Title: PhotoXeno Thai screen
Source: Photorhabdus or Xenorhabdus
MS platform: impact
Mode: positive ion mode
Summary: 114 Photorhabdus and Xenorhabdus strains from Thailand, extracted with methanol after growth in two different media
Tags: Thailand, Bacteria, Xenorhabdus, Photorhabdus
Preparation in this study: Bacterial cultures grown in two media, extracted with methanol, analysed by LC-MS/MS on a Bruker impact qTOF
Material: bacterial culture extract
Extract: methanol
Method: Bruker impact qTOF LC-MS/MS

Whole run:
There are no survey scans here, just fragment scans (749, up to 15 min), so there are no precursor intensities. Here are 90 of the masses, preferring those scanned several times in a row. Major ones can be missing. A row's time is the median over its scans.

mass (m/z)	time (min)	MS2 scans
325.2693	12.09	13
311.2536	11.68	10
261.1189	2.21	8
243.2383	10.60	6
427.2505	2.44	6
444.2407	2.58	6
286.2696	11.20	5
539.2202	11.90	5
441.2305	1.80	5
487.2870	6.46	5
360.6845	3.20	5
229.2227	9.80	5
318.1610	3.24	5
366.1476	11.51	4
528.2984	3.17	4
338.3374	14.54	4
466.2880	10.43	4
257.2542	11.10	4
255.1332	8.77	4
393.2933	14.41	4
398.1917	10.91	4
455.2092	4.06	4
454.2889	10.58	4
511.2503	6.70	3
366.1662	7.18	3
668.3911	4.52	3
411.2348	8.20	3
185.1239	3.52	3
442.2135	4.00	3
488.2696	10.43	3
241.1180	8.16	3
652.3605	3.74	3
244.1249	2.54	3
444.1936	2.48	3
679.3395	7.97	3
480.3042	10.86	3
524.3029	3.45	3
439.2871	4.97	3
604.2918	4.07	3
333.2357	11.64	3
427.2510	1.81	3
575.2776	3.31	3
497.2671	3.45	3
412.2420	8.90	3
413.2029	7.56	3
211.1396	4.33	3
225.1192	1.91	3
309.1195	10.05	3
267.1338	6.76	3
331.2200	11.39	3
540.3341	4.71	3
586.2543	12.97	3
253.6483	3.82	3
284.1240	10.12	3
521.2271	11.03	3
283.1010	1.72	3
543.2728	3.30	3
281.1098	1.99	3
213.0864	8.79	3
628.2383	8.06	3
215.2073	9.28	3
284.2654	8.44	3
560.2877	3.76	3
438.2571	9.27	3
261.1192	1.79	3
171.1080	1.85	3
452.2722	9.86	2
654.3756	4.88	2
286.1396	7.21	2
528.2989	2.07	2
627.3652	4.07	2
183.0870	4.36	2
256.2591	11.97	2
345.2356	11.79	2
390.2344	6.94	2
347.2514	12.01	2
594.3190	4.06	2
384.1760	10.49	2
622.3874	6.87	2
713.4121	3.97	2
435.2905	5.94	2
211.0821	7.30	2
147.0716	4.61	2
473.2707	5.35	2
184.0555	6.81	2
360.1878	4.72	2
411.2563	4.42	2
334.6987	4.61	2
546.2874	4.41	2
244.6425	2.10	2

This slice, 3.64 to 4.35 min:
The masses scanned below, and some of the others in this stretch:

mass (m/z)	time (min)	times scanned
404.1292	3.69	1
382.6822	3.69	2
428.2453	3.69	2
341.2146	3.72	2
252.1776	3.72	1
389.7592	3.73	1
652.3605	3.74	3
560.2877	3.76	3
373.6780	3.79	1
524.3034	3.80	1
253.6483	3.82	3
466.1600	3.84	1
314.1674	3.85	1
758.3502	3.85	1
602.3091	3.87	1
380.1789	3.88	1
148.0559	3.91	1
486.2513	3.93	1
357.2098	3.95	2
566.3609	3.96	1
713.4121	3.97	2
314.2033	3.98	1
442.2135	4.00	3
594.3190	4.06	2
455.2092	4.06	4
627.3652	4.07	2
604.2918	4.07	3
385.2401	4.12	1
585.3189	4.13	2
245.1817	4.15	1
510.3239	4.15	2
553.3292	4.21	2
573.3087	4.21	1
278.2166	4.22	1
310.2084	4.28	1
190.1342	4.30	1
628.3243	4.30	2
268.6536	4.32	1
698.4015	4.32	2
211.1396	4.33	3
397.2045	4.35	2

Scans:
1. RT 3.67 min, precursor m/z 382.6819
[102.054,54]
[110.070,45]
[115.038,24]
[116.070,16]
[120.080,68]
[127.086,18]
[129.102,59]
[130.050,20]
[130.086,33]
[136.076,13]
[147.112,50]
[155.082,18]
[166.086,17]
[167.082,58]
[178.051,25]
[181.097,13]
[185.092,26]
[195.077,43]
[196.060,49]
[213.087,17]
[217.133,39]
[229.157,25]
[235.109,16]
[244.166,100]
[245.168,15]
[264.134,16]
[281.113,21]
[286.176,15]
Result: Fragments with one fitting formula: 116.070 C5H10NO2+, 102.054 C4H8NO2+.

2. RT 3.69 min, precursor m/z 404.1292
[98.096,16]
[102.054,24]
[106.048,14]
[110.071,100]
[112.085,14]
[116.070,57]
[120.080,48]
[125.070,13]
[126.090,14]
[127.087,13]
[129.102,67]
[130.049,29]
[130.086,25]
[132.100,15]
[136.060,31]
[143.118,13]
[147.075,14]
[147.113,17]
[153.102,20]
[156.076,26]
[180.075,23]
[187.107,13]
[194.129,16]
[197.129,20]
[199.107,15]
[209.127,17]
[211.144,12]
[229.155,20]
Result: Candidate ion formulas, none certain: C15H22N3O10+, score 0.10. Fragments with one fitting formula: 116.070 C5H10NO2+, 106.048 C3H8NO3+, 102.054 C4H8NO2+, 98.096 C6H12N+.

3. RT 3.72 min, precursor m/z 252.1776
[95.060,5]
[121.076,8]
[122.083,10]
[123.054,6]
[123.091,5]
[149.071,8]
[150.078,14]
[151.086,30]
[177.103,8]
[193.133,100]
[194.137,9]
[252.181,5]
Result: Best ion formula, uncertain: C12H22N5O+. This scan alone may not settle the call.
Structure candidates for C12H21N5O [M+H]+, most likely first:
CC(C)C1C(=O)C(CCCNC(=N)N)=NC=C1N (10%)
CCC(C)c1ncc(CCCNC(=N)N)[nH]c1=O (in silico) (4%)
Arglecin, CC(C)Cc1ncc(CCCNC(=N)N)[nH]c1=O (3%)
not listed (83%)
Peak formulas, by exact mass:
95.060 = C5H7N2+
121.076 = C7H9N2+
123.054 = C6H7N2O+
123.091 = C7H11N2+
149.071 = C8H9N2O+
151.086 = C8H11N2O+
177.103 = C10H13N2O+ (loss of C2H9N3)
193.133 = C11H17N2O+ (loss of CH5N3)
252.181 = C12H22N5O+ (precursor)

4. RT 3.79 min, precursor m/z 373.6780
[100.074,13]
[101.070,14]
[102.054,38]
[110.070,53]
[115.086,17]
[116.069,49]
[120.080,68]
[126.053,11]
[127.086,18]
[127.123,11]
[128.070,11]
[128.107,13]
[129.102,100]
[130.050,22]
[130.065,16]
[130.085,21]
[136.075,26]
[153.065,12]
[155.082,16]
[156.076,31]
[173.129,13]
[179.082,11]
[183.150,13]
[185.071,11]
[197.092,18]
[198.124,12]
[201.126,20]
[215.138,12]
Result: Fragments with one fitting formula: 127.123 C7H15N2+, 116.069 C5H10NO2+, 115.086 C5H11N2O+, 102.054 C4H8NO2+, 101.070 C4H9N2O+.

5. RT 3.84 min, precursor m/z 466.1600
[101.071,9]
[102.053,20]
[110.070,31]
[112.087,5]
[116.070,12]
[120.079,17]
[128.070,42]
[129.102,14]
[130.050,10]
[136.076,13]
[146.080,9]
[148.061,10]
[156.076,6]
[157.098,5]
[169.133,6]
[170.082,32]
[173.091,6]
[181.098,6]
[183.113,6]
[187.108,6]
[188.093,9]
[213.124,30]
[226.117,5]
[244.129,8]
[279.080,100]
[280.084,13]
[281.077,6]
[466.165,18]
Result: Fragments with one fitting formula: 146.080 C6H12NO3+, 116.070 C5H10NO2+, 102.053 C4H8NO2+, 101.071 C4H9N2O+.

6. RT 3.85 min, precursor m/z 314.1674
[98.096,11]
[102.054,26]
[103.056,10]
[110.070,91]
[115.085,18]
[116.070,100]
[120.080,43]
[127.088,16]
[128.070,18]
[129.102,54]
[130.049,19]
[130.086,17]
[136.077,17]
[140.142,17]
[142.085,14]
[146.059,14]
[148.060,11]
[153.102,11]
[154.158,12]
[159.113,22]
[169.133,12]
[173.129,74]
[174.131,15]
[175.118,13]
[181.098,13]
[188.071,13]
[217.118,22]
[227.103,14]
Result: Candidate ion formulas, none certain: C14H24N3O5+, score 0.09. Fragments with one fitting formula: 154.158 C10H20N+, 140.142 C9H18N+, 116.070 C5H10NO2+, 115.085 C5H11N2O+, 102.054 C4H8NO2+, 98.096 C6H12N+.

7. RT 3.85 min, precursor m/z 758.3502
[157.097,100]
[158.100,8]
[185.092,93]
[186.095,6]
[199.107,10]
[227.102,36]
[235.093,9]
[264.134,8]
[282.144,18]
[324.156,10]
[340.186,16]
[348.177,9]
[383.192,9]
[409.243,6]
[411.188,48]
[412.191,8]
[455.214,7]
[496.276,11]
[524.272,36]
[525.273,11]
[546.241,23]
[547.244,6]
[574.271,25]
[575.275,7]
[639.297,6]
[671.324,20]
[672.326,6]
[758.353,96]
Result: Best ion formula, uncertain: C32H52N7O14+.
Peak formulas, by exact mass:
157.097 = C7H13N2O2+
185.092 = C8H13N2O3+
199.107 = C9H15N2O3+
639.297 = C28H43N6O11+
671.324 = C29H47N6O12+ (loss of C3H5NO2)
758.353 = C32H52N7O14+ (precursor)

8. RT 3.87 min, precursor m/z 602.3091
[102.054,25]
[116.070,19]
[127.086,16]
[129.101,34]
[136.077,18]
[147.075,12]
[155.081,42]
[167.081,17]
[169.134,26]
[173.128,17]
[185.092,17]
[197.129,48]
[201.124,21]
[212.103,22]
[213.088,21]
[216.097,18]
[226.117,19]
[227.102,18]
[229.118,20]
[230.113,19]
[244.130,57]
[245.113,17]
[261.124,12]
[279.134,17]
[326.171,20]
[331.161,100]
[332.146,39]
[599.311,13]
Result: Fragments with one fitting formula: 116.070 C5H10NO2+, 102.054 C4H8NO2+.

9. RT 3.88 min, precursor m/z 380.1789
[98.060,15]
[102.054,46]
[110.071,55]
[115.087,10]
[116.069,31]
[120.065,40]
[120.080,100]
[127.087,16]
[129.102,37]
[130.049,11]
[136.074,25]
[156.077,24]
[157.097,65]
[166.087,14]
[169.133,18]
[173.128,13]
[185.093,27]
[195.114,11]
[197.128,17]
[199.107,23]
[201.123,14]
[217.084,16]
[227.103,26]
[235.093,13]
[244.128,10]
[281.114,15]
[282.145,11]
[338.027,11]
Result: Best ion formula, uncertain: C18H26N3O6+.
Peak formulas, by exact mass:
98.060 = C5H8NO+
102.054 = C4H8NO2+
110.071 = C5H8N3+
115.087 = C5H11N2O+
116.069 = C5H10NO2+
120.065 = C4H10NO3+
127.087 = C6H11N2O+
129.102 = C6H13N2O+
130.049 = C5H8NO3+
136.074 = C8H10NO+
157.097 = C7H13N2O2+
166.087 = C9H12NO2+
169.133 = C9H17N2O+
173.128 = C8H17N2O2+
195.114 = C15H15+
197.128 = C10H17N2O2+
199.107 = C9H15N2O3+
201.123 = C9H17N2O3+
217.084 = C13H13O3+
244.128 = C10H18N3O4+
282.145 = C13H20N3O4+ (loss of C5H6O2)

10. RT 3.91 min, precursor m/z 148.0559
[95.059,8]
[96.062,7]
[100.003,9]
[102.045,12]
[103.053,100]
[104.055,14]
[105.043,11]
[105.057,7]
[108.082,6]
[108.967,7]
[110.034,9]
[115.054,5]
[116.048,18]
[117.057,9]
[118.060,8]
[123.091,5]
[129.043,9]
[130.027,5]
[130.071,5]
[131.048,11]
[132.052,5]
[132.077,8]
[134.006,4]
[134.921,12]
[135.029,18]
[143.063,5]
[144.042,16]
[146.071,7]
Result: No confident match or formula.

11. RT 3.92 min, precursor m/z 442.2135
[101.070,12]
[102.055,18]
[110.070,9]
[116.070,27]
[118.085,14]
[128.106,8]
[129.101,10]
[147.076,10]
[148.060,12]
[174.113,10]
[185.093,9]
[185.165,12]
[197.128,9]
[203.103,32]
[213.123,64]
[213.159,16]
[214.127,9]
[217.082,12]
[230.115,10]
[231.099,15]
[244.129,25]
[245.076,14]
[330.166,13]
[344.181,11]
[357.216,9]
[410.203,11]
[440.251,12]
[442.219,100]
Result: Fragments with one fitting formula: 118.085 C5H12NO2+, 116.070 C5H10NO2+, 102.055 C4H8NO2+, 101.070 C4H9N2O+.

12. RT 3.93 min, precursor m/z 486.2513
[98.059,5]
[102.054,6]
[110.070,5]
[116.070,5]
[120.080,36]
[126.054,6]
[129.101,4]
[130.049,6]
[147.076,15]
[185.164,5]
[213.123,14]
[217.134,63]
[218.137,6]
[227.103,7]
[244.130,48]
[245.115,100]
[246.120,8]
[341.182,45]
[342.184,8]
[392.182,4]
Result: Fragments with one fitting formula: 116.070 C5H10NO2+, 102.054 C4H8NO2+.

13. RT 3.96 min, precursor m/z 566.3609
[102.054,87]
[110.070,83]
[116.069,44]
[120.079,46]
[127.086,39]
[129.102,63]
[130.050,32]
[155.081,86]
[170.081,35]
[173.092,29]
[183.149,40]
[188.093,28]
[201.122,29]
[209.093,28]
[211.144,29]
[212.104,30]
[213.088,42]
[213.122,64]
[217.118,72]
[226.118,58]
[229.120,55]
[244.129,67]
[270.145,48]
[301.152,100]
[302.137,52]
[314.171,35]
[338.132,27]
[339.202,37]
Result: Fragments with one fitting formula: 116.069 C5H10NO2+, 102.054 C4H8NO2+.

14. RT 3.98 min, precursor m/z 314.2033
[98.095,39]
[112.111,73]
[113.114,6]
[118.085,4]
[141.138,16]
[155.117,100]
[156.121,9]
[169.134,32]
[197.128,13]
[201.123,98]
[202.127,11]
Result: Likely formula C15H27N3O4 ([M+H]+, ion C15H28N3O4+).
Peak formulas, by exact mass:
98.095 = C6H12N+
112.111 = C7H14N+
118.085 = C5H12NO2+
141.138 = C8H17N2+
155.117 = C8H15N2O+
169.134 = C9H17N2O+
197.128 = C10H17N2O2+
201.123 = C9H17N2O3+

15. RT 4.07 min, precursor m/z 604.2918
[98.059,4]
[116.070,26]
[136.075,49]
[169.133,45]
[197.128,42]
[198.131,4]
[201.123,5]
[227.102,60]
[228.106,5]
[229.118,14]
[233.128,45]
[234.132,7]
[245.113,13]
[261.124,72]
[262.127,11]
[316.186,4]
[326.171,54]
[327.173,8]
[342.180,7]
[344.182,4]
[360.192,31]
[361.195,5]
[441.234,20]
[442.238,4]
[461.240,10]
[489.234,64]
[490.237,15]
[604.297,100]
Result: Likely beta-casochemotide-1, CC(C)C(NC(=O)C1CCCN1C(=O)C(N)Cc1ccc(O)cc1)C(=O)NC(CCC(=O)O)C(=O)N1CCCC1C(=O)O or a close isomer (C29H41N5O9, [M+H]+). Class: Polypeptides.
Peak formulas, by exact mass:
98.059 = C5H8NO+
116.070 = C5H10NO2+
136.075 = C8H10NO+
169.133 = C9H17N2O+
197.128 = C10H17N2O2+
201.123 = C9H17N2O3+
227.102 = C10H15N2O4+
229.118 = C10H17N2O4+
342.180 = C19H24N3O3+
489.234 = C24H33N4O7+
604.297 = C29H42N5O9+ (precursor)

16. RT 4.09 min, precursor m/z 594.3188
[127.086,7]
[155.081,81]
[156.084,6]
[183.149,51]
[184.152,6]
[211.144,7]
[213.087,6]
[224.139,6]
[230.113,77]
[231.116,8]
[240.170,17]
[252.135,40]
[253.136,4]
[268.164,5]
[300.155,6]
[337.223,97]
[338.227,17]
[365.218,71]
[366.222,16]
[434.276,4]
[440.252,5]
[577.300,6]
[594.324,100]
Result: Tentatively CCC(C)C(NC(=O)C1CCCN1C(=O)CNC(=O)C1CCCN1)C(=O)N1CCCC1C(=O)NC(CC(N)=O)C(=O)O or a related isomer (C27H43N7O8, [M+H]+).
Peak formulas, by exact mass:
127.086 = C6H11N2O+
155.081 = C7H11N2O2+
183.149 = C10H19N2O+
211.144 = C11H19N2O2+
240.170 = C12H22N3O2+
268.164 = C13H22N3O3+
577.300 = C27H41N6O8+ (loss of NH3)
594.324 = C27H44N7O8+ (precursor)

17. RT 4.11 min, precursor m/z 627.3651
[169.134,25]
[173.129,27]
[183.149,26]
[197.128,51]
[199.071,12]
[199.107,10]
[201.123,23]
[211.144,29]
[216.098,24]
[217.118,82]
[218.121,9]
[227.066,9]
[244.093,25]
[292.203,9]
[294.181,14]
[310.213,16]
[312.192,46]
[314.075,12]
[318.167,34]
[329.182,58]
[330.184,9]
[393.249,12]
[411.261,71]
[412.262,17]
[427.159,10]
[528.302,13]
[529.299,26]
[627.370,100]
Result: Tentatively CCC(C)C(NC(=O)C1CCCN1C(=O)C(N)C(C)C)C(=O)NC(C(=O)N1CCCC1C(=O)NC(C(=O)O)C(C)O)C(C)O or a related isomer (C29H50N6O9, [M+H]+). Class: Polypeptides.
Structure candidates for C29H50N6O9 [M+H]+, most likely first:
CCC(C)C(NC(=O)C1CCCN1C(=O)C(N)C(C)C)C(=O)NC(C(=O)N1CCCC1C(=O)NC(C(=O)O)C(C)O)C(C)O (29%)
CC(C)CC(NC(=O)C1CCCN1C(=O)C(N)C(C)C)C(=O)NC(C(=O)N1CCCC1C(=O)NC(C(=O)O)C(C)O)C(C)O (in silico) (5%)
not listed (66%)
Peak formulas, by exact mass:
169.134 = C9H17N2O+
173.129 = C8H17N2O2+
183.149 = C10H19N2O+
197.128 = C10H17N2O2+
199.107 = C9H15N2O3+
201.123 = C9H17N2O3+
211.144 = C11H19N2O2+
314.075 = C15H12N3O5+
427.159 = C16H23N6O8+
528.302 = C24H42N5O8+ (loss of C5H9NO)
627.370 = C29H51N6O9+ (precursor)

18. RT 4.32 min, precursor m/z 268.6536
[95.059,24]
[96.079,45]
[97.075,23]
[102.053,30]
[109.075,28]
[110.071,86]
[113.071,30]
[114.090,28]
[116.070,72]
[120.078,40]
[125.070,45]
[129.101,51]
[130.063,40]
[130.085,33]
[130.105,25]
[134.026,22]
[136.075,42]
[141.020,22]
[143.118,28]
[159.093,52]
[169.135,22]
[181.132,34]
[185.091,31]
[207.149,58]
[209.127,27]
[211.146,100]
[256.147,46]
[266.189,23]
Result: No annotation.

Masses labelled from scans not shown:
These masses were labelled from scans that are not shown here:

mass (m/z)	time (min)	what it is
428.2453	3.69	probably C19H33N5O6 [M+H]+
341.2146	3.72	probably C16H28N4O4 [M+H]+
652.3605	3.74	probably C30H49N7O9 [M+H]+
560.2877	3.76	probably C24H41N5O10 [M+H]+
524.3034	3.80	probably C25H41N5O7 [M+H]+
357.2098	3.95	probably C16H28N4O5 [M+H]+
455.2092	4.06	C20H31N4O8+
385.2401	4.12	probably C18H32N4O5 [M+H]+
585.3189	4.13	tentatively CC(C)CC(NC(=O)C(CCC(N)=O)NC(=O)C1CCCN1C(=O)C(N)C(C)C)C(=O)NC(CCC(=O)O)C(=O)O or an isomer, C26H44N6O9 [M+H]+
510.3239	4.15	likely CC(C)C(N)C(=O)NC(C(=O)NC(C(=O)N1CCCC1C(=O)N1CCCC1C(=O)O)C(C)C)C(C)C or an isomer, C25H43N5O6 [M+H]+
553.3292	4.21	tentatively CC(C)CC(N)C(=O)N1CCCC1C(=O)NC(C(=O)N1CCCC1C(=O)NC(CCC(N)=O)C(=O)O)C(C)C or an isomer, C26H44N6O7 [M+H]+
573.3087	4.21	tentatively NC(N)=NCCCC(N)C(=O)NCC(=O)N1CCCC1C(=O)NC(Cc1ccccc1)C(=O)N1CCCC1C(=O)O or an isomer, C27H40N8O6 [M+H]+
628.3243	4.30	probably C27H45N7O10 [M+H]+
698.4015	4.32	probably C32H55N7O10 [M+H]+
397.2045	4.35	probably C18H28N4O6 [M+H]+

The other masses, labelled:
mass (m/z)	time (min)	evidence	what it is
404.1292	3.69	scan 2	not assigned
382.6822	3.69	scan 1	not assigned
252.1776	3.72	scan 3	tentatively C12H22N5O+
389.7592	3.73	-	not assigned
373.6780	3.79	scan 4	not assigned
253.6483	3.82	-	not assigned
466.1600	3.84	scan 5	not assigned
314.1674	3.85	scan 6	not assigned
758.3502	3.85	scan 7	tentatively C32H52N7O14+
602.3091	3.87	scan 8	not assigned
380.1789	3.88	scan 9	tentatively C18H26N3O6+
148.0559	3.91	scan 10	not assigned
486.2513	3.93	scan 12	not assigned
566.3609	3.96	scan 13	not assigned
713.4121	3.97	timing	probably [2M+H]+ of the molecule that gives 357.2098 (C16H28N4O5)
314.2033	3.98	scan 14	probably C15H27N3O4 [M+H]+
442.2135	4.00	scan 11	not assigned
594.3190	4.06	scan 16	tentatively CCC(C)C(NC(=O)C1CCCN1C(=O)CNC(=O)C1CCCN1)C(=O)N1CCCC1C(=O)NC(CC(N)=O)C(=O)O or an isomer, C27H43N7O8 [M+H]+
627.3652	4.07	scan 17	tentatively CCC(C)C(NC(=O)C1CCCN1C(=O)C(N)C(C)C)C(=O)NC(C(=O)N1CCCC1C(=O)NC(C(=O)O)C(C)O)C(C)O or an isomer, C29H50N6O9 [M+H]+
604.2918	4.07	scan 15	likely beta-casochemotide-1 or an isomer, C29H41N5O9 [M+H]+
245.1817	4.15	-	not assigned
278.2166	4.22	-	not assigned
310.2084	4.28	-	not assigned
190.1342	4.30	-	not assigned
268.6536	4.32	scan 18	not assigned
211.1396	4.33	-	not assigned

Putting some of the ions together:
- At 3.95 min, 2 masses probably come from one molecule, C16H28N4O5: 357.2098 [M+H]+ and 713.4121 [2M+H]+.